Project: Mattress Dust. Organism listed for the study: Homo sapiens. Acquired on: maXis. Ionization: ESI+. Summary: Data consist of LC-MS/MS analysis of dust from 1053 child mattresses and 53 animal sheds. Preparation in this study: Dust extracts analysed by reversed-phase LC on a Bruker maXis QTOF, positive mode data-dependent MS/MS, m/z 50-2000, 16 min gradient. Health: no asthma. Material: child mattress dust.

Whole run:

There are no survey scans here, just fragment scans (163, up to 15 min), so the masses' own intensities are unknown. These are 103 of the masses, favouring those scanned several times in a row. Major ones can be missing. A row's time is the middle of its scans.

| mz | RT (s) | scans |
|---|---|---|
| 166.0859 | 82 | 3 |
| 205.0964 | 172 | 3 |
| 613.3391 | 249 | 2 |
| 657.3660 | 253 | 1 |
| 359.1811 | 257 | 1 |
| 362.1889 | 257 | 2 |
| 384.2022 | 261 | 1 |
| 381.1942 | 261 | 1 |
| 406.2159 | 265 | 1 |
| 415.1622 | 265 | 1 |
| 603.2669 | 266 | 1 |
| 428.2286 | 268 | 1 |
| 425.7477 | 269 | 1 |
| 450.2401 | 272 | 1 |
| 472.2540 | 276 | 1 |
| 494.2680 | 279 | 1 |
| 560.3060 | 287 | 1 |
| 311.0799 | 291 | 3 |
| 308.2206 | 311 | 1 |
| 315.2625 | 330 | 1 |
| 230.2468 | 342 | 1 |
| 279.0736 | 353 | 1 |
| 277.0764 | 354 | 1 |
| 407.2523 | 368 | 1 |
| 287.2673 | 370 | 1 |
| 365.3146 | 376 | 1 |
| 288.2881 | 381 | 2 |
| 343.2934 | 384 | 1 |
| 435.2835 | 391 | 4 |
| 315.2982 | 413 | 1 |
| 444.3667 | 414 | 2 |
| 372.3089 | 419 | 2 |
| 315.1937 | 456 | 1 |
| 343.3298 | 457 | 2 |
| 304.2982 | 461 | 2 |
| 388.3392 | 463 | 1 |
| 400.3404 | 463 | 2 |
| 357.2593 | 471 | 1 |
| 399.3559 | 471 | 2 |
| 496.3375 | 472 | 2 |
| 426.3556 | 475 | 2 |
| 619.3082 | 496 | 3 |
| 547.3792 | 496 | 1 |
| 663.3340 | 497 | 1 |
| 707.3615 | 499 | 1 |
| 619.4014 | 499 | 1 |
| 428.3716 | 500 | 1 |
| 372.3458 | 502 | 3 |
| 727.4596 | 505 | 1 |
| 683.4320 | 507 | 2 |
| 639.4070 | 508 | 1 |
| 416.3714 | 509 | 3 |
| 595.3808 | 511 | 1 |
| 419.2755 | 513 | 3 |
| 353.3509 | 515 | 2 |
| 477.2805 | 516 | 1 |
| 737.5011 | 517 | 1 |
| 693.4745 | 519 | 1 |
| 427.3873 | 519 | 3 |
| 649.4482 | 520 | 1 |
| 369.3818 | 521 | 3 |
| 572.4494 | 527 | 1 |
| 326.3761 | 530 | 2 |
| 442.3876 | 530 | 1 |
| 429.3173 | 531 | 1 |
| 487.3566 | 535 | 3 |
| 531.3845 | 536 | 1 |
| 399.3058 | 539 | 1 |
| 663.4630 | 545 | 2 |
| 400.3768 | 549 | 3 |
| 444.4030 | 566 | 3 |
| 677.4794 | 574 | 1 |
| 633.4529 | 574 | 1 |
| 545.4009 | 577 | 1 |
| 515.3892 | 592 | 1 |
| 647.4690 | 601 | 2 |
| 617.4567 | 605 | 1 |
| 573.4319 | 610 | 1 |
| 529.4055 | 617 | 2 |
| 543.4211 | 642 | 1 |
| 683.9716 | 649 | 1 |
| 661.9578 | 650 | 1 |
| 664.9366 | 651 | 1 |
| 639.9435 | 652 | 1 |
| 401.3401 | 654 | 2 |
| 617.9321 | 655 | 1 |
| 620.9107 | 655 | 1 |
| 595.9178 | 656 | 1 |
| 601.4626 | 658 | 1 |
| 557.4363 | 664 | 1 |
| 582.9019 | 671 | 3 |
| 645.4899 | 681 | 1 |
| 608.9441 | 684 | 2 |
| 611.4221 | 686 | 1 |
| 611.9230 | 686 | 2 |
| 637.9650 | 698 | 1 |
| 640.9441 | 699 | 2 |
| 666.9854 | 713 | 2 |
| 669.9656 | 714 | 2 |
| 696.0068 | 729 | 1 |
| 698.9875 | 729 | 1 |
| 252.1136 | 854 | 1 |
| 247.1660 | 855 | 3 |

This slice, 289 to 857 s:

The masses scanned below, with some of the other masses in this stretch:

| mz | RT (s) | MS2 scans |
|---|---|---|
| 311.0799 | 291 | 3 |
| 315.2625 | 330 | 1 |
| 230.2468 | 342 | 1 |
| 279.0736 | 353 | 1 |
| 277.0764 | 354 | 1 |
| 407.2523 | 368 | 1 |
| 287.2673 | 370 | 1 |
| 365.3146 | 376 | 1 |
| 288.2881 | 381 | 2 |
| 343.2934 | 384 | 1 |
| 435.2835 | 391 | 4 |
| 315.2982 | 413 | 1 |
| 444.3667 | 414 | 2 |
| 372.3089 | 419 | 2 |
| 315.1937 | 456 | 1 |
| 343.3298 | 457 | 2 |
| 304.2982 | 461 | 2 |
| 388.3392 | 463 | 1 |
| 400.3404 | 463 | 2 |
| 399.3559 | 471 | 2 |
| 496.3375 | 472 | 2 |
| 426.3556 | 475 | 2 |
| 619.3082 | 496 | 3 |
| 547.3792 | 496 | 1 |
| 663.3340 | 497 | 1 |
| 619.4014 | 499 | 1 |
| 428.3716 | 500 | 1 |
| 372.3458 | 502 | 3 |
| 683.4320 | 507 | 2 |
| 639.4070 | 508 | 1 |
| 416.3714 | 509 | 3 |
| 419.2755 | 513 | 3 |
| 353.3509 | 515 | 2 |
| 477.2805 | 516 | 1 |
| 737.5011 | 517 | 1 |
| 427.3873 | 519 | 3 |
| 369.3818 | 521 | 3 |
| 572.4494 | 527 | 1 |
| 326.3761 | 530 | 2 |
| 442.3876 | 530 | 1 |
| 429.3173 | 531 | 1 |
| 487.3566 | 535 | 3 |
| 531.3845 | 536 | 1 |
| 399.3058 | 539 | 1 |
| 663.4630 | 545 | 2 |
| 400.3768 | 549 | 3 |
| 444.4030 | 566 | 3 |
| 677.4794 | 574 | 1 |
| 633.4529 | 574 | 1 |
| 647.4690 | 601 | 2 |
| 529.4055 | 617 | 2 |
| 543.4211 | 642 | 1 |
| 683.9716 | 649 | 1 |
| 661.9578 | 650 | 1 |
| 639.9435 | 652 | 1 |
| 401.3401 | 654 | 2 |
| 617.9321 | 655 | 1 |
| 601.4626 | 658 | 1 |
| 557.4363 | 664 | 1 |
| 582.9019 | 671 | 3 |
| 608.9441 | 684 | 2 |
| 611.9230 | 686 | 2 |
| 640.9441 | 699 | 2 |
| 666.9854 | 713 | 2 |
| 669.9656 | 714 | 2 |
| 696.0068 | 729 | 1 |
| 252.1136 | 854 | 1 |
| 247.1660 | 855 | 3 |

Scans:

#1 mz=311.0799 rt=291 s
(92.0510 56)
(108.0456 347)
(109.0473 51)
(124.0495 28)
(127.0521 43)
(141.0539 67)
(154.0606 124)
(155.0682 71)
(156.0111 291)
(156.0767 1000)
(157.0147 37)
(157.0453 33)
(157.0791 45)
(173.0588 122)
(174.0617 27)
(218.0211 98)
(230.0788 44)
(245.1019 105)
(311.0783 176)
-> [M+H]+ of C12H14N4O4S, probably Sulfadimethoxine, COc1cc(NS(=O)(=O)c2ccc(N)cc2)nc(OC)n1.
Ranked candidates for C12H14N4O4S [M+H]+: Sulfadimethoxine, COc1cc(NS(=O)(=O)c2ccc(N)cc2)nc(OC)n1 0.78; sulphamoprine, COc1cc(OC)nc(NS(=O)(=O)c2ccc(N)cc2)n1 0.09; Sulfadoxine, COc1ncnc(NS(=O)(=O)c2ccc(N)cc2)c1OC 0.05; other 0.08
Peak formulas, by exact mass: m/z 108.0456 C6H6NO+; m/z 141.0539 C7H9O3+ loss of C5H6N4OS; m/z 154.0606 C6H8N3O2+ (*Nc1cc(OC)nc(OC)n1); m/z 156.0111 C6H6NO2S+ (*S(=O)(=O)c1ccc(N)cc1); m/z 156.0767 C6H10N3O2+ (*Nc1cc(OC)nc(OC)n1); m/z 245.1019 C12H13N4O2+ loss of H2O2S; m/z 311.0783 C12H15N4O4S+ precursor

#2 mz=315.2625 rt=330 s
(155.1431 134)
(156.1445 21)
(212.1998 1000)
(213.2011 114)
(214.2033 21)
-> [M+H]+ of C17H34N2O3; best candidate, uncertain: 2-[3-(decanoylamino)propyl-dimethylazaniumyl]acetate, CCCCCCCCCC(=O)NCCC[N+](C)(C)CC(=O)[O-].
Ranked candidates for C17H34N2O3 [M+H]+: 2-[3-(decanoylamino)propyl-dimethylazaniumyl]acetate, CCCCCCCCCC(=O)NCCC[N+](C)(C)CC(=O)[O-] 0.54; other 0.46
Peak formulas, by exact mass: m/z 155.1431 C10H19O+ loss of C7H16N2O2; m/z 212.1998 C13H26NO+ loss of C4H9NO2

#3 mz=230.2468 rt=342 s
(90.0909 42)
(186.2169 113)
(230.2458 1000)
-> Ion formula C14H32NO+; adduct and structure open. A better scan would help confirm this.

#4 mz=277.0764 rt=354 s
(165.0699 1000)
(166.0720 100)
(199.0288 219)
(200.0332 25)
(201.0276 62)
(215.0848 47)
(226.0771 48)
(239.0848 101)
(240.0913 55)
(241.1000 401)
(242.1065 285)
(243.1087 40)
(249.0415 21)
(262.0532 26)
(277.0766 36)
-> [M+H-H2O]+ of C19H15ClO, probably (2-Chlorophenyl)diphenylmethanol, OC(c1ccccc1)(c1ccccc1)c1ccccc1Cl.
Ranked candidates for C19H15ClO [M+H-H2O]+: (2-Chlorophenyl)diphenylmethanol, OC(c1ccccc1)(c1ccccc1)c1ccccc1Cl 0.76; other 0.24
Peak formulas, by exact mass: m/z 165.0699 C13H9+ loss of C6H5Cl; m/z 199.0288 C13H8Cl+ loss of C6H6; m/z 215.0848 C17H11+ loss of C2H3Cl; m/z 241.1000 C19H13+ loss of HCl; m/z 277.0766 C19H14Cl+ precursor

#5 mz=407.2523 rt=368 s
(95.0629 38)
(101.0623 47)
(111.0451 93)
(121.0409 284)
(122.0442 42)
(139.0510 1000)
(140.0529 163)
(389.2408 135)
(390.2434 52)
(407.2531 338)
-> Ion formula probably C22H35N2O5+.
Peak formulas, by exact mass: m/z 111.0451 C6H7O2+; m/z 121.0409 C6H5N2O+; m/z 139.0510 C6H7N2O2+; m/z 389.2408 C22H33N2O4+ loss of H2O; m/z 407.2531 C22H35N2O5+ precursor

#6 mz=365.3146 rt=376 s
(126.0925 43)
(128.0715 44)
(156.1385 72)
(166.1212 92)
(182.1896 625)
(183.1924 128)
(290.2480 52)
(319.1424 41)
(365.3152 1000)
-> C22H41N2O2+; most likely C22H40N2O2 as [M+H]+. No structure assigned.
Ranked candidates for C22H40N2O2 [M+H]+: CCCCCCN1C(=O)C2(CC(C)(C)NC(C)(C)C2)OC12CCCCC2 0.25; CC1(C)CC2(CC(C)(C)N1)OC1(CCCCCCCCCCC1)NC2=O 0.23; CCCCCCCCC1CC2(C1)NC(=O)C1(CC(C)(C)NC(C)(C)C1)O2 0.06; CC1(C)NCCC2(OC3(CCCCCCCCCCC3)NC2=O)C1(C)C 0.05; other 0.41
Peak formulas, by exact mass: m/z 126.0925 C7H12NO+; m/z 128.0715 C6H10NO2+; m/z 156.1385 C9H18NO+; m/z 166.1212 C10H16NO+ loss of C12H25NO; m/z 182.1896 C12H24N+ loss of C10H17NO2; m/z 290.2480 C19H32NO+ loss of C3H9NO; m/z 365.3152 C22H41N2O2+ precursor

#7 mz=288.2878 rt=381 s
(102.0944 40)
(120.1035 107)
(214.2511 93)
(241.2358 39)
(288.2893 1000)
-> Tentatively 2,3-dihydroxypropyl-dodecyl-dimethylazanium, CCCCCCCCCCCC[N+](C)(C)CC(O)CO or a related isomer (C17H38NO2, [M]+).
Peak formulas, by exact mass: m/z 120.1035 C5H14NO2+ loss of C12H24; m/z 214.2511 C14H32N+ loss of C3H6O2; m/z 288.2893 C17H38NO2+ precursor

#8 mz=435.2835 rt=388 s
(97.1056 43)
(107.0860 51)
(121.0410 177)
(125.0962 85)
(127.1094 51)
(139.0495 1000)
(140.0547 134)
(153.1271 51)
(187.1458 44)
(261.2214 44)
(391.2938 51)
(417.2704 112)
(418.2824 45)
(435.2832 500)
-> C24H39N2O5+; most likely C24H38N2O5 as [M+H]+. No structure assigned.
Ranked candidates for C24H38N2O5 [M+H]+: O=C(O)CCCCCCCCCCCCCCCCC(=O)Nc1ncccc1C(=O)O (in silico) 0.11; other 0.89
Peak formulas, by exact mass: m/z 107.0860 C8H11+; m/z 121.0410 C6H5N2O+; m/z 125.0962 C8H13O+; m/z 139.0495 C6H7N2O2+; m/z 153.1271 C10H17O+; m/z 261.2214 C18H29O+ loss of C6H10N2O4; m/z 391.2938 C23H39N2O3+ loss of CO2; m/z 417.2704 C24H37N2O4+ loss of H2O; m/z 435.2832 C24H39N2O5+ precursor

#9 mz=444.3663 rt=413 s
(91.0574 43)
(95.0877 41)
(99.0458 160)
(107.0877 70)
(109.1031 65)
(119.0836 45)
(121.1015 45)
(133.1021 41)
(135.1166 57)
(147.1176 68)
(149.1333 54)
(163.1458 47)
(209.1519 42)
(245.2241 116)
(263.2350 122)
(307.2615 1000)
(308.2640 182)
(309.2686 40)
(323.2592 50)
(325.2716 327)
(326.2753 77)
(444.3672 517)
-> Low-mass fragments fit 149.1333 C11H17+, 99.0458 C5H7O2+. No confident formula. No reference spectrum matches.

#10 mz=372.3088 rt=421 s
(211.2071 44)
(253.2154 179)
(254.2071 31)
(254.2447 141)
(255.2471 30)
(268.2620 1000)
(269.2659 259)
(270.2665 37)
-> Ion formula probably C21H42NO4+.
Peak formulas, by exact mass: m/z 211.2071 C14H27O+ loss of C7H15NO3; m/z 253.2154 C16H29O2+ loss of C5H13NO2; m/z 254.2447 C16H32NO+ loss of C5H10O3; m/z 268.2620 C17H34NO+ loss of C4H8O3

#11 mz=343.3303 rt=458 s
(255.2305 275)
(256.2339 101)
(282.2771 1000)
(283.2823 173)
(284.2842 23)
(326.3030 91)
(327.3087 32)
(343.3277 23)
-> C20H43N2O2+; most likely C20H42N2O2 as [M+H]+. No structure assigned.
Peak formulas, by exact mass: m/z 255.2305 C16H31O2+ loss of C4H12N2; m/z 282.2771 C18H36NO+ loss of C2H7NO; m/z 326.3030 C20H40NO2+ loss of NH3; m/z 343.3277 C20H43N2O2+ precursor

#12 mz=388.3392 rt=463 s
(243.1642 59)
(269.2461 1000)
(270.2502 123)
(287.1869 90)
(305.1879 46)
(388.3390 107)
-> C22H46NO4+; most likely C22H46NO4 as [M]+. No structure assigned.
Ranked candidates for C22H46NO4 [M]+: CCCCCCCCCCCCCCC(=O)OCC[N+](C)(CCO)CCO (in silico) 0.14; CCCCCCCCCCCCCC(=O)OCCC[N+](C)(C)CC(O)CO (in silico) 0.03; CCCCCCCCCCCCCC(=O)OCCC[N+](C)(CCO)CCO (in silico) 0.03; other 0.80
Peak formulas, by exact mass: m/z 269.2461 C17H33O2+ loss of C5H13NO2; m/z 388.3390 C22H46NO4+ precursor

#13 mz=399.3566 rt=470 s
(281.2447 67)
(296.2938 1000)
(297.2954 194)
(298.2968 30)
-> Likely pendecamaine, CCCCCCCCCCCCCCCC(=O)NCCC[N+](C)(C)CC(=O)[O-] or a close isomer (C23H46N2O3, [M+H]+).
Peak formulas, by exact mass: m/z 281.2447 C18H33O2+ loss of C5H14N2O; m/z 296.2938 C19H38NO+ loss of C4H9NO2

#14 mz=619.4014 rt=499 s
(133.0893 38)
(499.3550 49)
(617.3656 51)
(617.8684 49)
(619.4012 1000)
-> Ion formula C30H60NaO11+; adduct and structure open. This ion alone may not settle the call.

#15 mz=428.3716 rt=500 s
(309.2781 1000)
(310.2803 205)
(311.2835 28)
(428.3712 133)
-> C25H50NO4+; most likely C25H50NO4 as [M]+. No structure assigned.
Ranked candidates for C25H50NO4 [M]+: CCCCCCCCC=CCCCCCCCC(=O)OCC[N+](C)(CCO)CCO 0.38; other 0.62
Peak formulas, by exact mass: m/z 309.2781 C20H37O2+ loss of C5H13NO2; m/z 428.3712 C25H50NO4+ precursor

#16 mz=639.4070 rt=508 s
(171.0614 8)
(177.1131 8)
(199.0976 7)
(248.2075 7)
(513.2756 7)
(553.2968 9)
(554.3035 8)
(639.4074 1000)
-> Ion formula probably C35H59O10+.
Peak formulas, by exact mass: m/z 199.0976 C10H15O4+; m/z 553.2968 C29H45O10+ loss of C6H14; m/z 639.4074 C35H59O10+ precursor

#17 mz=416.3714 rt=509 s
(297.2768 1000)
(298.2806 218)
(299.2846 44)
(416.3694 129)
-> Ion formula probably C24H50NO4+.
Ranked candidates for C24H50NO4 [M]+: CCCCCCCCCCCCCCCCC(=O)OCC[N+](C)(CCO)CCO (in silico) 0.11; other 0.89
Peak formulas, by exact mass: m/z 297.2768 C19H37O2+ loss of C5H13NO2; m/z 416.3694 C24H50NO4+ precursor

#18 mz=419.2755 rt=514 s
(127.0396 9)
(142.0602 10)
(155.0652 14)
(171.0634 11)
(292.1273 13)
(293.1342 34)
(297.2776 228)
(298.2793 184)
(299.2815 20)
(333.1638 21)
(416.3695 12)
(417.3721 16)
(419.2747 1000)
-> Ion formula probably C23H40NaO5+. This ion alone may not settle the call.
Peak formulas, by exact mass: m/z 293.1342 C14H22NaO5+ loss of C9H18; m/z 297.2776 C19H37O2+ loss of C4H3NaO3; m/z 333.1638 C17H26NaO5+ loss of C6H14; m/z 419.2747 C23H40NaO5+ precursor

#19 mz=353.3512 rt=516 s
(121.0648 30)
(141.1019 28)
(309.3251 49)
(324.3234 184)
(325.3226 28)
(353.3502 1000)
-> C22H45N2O+; most likely C22H44N2O as [M+H]+. No structure assigned.
Ranked candidates: 2-(2-heptadecyl-4,5-dihydroimidazol-1-yl)ethanol, CCCCCCCCCCCCCCCCCC1=NCCN1CCO as [M+H]+ 0.43; CCCCCCCCCCCCCCCC1=NCC[N+]1(CC)CCO as [M]+ 0.04; other 0.53
Peak formulas, by exact mass: m/z 121.0648 C8H9O+; m/z 141.1019 C7H13N2O+; m/z 309.3251 C20H41N2+ loss of C2H4O; m/z 324.3234 C21H42NO+ loss of CH3N; m/z 325.3226 C20H41N2O+ loss of C2H4; m/z 353.3502 C22H45N2O+ precursor

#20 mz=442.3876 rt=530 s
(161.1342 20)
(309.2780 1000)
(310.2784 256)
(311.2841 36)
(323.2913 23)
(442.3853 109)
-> Ion formula probably C26H52NO4+. A better scan would help confirm this.
Peak formulas, by exact mass: m/z 309.2780 C20H37O2+ loss of C6H15NO2; m/z 442.3853 C26H52NO4+ precursor

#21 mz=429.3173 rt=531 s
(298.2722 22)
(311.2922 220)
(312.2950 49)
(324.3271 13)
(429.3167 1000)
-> Tentatively Laureth-5, CCCCCCCCCCCCOCCOCCOCCOCCOCCO or a related isomer (C22H46O6, [M+Na]+). Likely class: Organooxygen compounds. This ion alone may not settle the call.
Peak formulas, by exact mass: m/z 311.2922 C20H39O2+; m/z 429.3167 C22H46NaO6+ precursor

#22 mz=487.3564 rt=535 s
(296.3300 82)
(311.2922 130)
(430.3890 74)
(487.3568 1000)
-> Ion formula probably C25H52NaO7+. This ion alone may not settle the call.

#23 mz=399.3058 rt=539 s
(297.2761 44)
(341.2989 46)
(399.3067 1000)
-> Ion formula probably C21H44NaO5+. This ion alone may not settle the call.

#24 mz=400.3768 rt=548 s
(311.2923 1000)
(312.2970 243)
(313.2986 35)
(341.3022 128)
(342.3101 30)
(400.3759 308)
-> Ion formula probably C24H50NO3+.
Ranked candidates for C24H50NO3 [M]+: 2-hydroxyethyl-dimethyl-(2-octadecanoyloxyethyl)azanium, CCCCCCCCCCCCCCCCCC(=O)OCC[N+](C)(C)CCO 0.45; other 0.55
Peak formulas, by exact mass: m/z 311.2923 C20H39O2+ loss of C4H11NO; m/z 341.3022 C21H41O3+ loss of C3H9N; m/z 400.3759 C24H50NO3+ precursor

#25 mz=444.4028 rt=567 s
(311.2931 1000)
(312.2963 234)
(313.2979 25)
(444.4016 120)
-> Ion formula probably C26H54NO4+.
Ranked candidates for C26H54NO4 [M]+: CCCCCCCCCCCCCCCCCC(=O)OCC[N+](C)(C)CCOCCO (in silico) 0.11; other 0.89
Peak formulas, by exact mass: m/z 311.2931 C20H39O2+ loss of C6H15NO2; m/z 444.4016 C26H54NO4+ precursor

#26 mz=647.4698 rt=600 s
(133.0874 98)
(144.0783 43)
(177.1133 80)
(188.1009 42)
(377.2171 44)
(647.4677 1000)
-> Ion formula probably C33H68NaO10+. A better scan would help confirm this.
Ranked candidates for C33H68O10 [M+Na]+: CCCCCCCCCCCCCCCOCCOCCOCCOCCOCCOCCOCCOCCOCCO 0.15; CCCCCCCCCCCCOCC(C)OCC(C)OCC(C)OCCOCCOCCOCCOCCOCCO 0.06; CCCCCCCCCCCCCOCCOCCOCCOCCOCCOCCOCCOCCOCCOCC 0.05; other 0.74
Peak formulas, by exact mass: m/z 133.0874 C6H13O3+; m/z 177.1133 C8H17O4+; m/z 377.2171 C16H34NaO8+; m/z 647.4677 C33H68NaO10+ precursor

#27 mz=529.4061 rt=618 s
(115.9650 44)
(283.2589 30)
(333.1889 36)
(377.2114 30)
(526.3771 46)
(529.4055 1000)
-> Ion formula C28H58NaO7+; adduct and structure open. This ion alone may not settle the call.

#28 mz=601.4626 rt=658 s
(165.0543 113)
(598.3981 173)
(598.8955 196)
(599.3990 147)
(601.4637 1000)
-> Ion formula probably C32H66NaO8+. This ion alone may not settle the call.

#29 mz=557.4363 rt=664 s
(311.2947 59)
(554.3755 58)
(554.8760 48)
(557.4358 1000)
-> Ion formula probably C30H62NaO7+. This ion alone may not settle the call.

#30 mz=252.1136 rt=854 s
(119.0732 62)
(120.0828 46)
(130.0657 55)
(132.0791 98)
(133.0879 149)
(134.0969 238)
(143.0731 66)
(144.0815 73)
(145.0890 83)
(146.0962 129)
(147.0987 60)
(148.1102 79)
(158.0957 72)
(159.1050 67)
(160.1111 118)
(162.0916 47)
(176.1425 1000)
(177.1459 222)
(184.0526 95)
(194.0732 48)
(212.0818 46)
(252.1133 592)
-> Ranked ion formulas (unconfirmed): C14H19ClNO+, score 0.27. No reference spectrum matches.

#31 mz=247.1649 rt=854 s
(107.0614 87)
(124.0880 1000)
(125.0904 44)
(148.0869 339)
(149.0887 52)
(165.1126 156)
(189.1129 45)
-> Ion formula probably C12H19N6+.
Peak formulas, by exact mass: m/z 107.0614 C6H7N2+ loss of C6H12N4; m/z 124.0880 C6H10N3+ loss of C6H9N3; m/z 148.0869 C8H10N3+ loss of C4H9N3; m/z 165.1126 C8H13N4+ loss of C4H6N2; m/z 189.1129 C10H13N4+ loss of C2H6N2

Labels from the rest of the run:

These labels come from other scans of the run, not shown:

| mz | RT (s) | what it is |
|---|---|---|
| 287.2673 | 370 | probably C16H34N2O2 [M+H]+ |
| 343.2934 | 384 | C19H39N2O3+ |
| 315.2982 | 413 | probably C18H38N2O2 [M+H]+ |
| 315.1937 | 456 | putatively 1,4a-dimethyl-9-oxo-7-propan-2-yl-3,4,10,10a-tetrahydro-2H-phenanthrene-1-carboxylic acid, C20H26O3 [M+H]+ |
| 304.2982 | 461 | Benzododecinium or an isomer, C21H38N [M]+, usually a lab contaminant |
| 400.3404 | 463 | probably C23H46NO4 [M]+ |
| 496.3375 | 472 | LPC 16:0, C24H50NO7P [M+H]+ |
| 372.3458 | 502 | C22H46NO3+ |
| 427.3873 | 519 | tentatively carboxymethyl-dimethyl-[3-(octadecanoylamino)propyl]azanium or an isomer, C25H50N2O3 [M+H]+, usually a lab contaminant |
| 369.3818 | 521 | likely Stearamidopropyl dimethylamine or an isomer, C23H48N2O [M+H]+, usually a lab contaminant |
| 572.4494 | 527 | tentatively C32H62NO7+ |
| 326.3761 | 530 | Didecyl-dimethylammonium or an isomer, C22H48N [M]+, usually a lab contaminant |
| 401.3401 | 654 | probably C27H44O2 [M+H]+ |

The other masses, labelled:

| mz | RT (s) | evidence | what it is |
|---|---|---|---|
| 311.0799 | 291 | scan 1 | likely Sulfadimethoxine, C12H14N4O4S [M+H]+, often an added standard |
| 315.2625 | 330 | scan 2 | tentatively 2-[3-(decanoylamino)propyl-dimethylazaniumyl]acetate, C17H34N2O3 [M+H]+, usually a lab contaminant |
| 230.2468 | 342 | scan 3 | probably C14H32NO+ |
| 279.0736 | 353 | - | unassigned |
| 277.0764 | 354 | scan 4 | likely (2-Chlorophenyl)diphenylmethanol, C19H15ClO [M+H-H2O]+ |
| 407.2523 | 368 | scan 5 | tentatively C22H35N2O5+ |
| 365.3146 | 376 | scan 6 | probably C22H40N2O2 [M+H]+ |
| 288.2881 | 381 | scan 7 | tentatively 2,3-dihydroxypropyl-dodecyl-dimethylazanium or an isomer, C17H38NO2 [M]+, usually a lab contaminant |
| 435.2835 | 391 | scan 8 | probably C24H38N2O5 [M+H]+ |
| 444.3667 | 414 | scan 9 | unassigned |
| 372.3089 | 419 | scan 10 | tentatively C21H42NO4+ |
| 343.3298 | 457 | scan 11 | probably C20H42N2O2 [M+H]+ |
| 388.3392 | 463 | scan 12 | probably C22H46NO4 [M]+ |
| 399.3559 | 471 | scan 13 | likely pendecamaine or an isomer, C23H46N2O3 [M+H]+, usually a lab contaminant |
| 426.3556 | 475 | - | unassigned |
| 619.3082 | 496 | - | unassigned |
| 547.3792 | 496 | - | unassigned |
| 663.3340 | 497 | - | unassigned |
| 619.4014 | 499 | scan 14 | probably C30H60NaO11+ |
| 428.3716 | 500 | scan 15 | probably C25H50NO4 [M]+ |
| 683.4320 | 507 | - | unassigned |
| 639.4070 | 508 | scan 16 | tentatively C35H59O10+ |
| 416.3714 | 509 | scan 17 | tentatively C24H50NO4+ |
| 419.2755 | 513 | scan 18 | tentatively C23H40NaO5+ |
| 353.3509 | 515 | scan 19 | probably C22H44N2O [M+H]+ |
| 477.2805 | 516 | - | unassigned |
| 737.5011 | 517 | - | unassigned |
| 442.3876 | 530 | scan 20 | tentatively C26H52NO4+ |
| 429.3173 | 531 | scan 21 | tentatively Laureth-5 or an isomer, C22H46O6 [M+Na]+, usually a lab contaminant |
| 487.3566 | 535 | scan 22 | tentatively C25H52NaO7+ |
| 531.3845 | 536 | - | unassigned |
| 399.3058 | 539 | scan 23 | tentatively C21H44NaO5+ |
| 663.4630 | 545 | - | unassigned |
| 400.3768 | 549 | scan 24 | tentatively C24H50NO3+ |
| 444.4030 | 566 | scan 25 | tentatively C26H54NO4+ |
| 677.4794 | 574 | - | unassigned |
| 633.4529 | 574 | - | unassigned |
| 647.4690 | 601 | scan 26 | tentatively C33H68NaO10+ |
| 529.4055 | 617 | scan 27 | probably C28H58NaO7+ |
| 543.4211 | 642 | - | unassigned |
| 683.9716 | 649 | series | likely a PEG-type polymer or detergent, in a series 44.026 Da apart in neutral mass |
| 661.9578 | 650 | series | likely a PEG-type polymer or detergent, in a series 44.026 Da apart in neutral mass |
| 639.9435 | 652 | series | likely a PEG-type polymer or detergent, in a series 44.026 Da apart in neutral mass |
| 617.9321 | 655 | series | likely a PEG-type polymer or detergent, in a series 44.026 Da apart in neutral mass |
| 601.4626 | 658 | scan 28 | tentatively C32H66NaO8+ |
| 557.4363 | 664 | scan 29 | tentatively C30H62NaO7+ |
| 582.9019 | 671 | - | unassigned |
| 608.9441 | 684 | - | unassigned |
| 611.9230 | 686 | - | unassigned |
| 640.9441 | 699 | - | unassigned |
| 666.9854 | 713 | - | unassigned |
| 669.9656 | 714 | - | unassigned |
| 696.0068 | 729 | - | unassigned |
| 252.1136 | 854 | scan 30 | unassigned |
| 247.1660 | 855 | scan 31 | tentatively C12H19N6+ |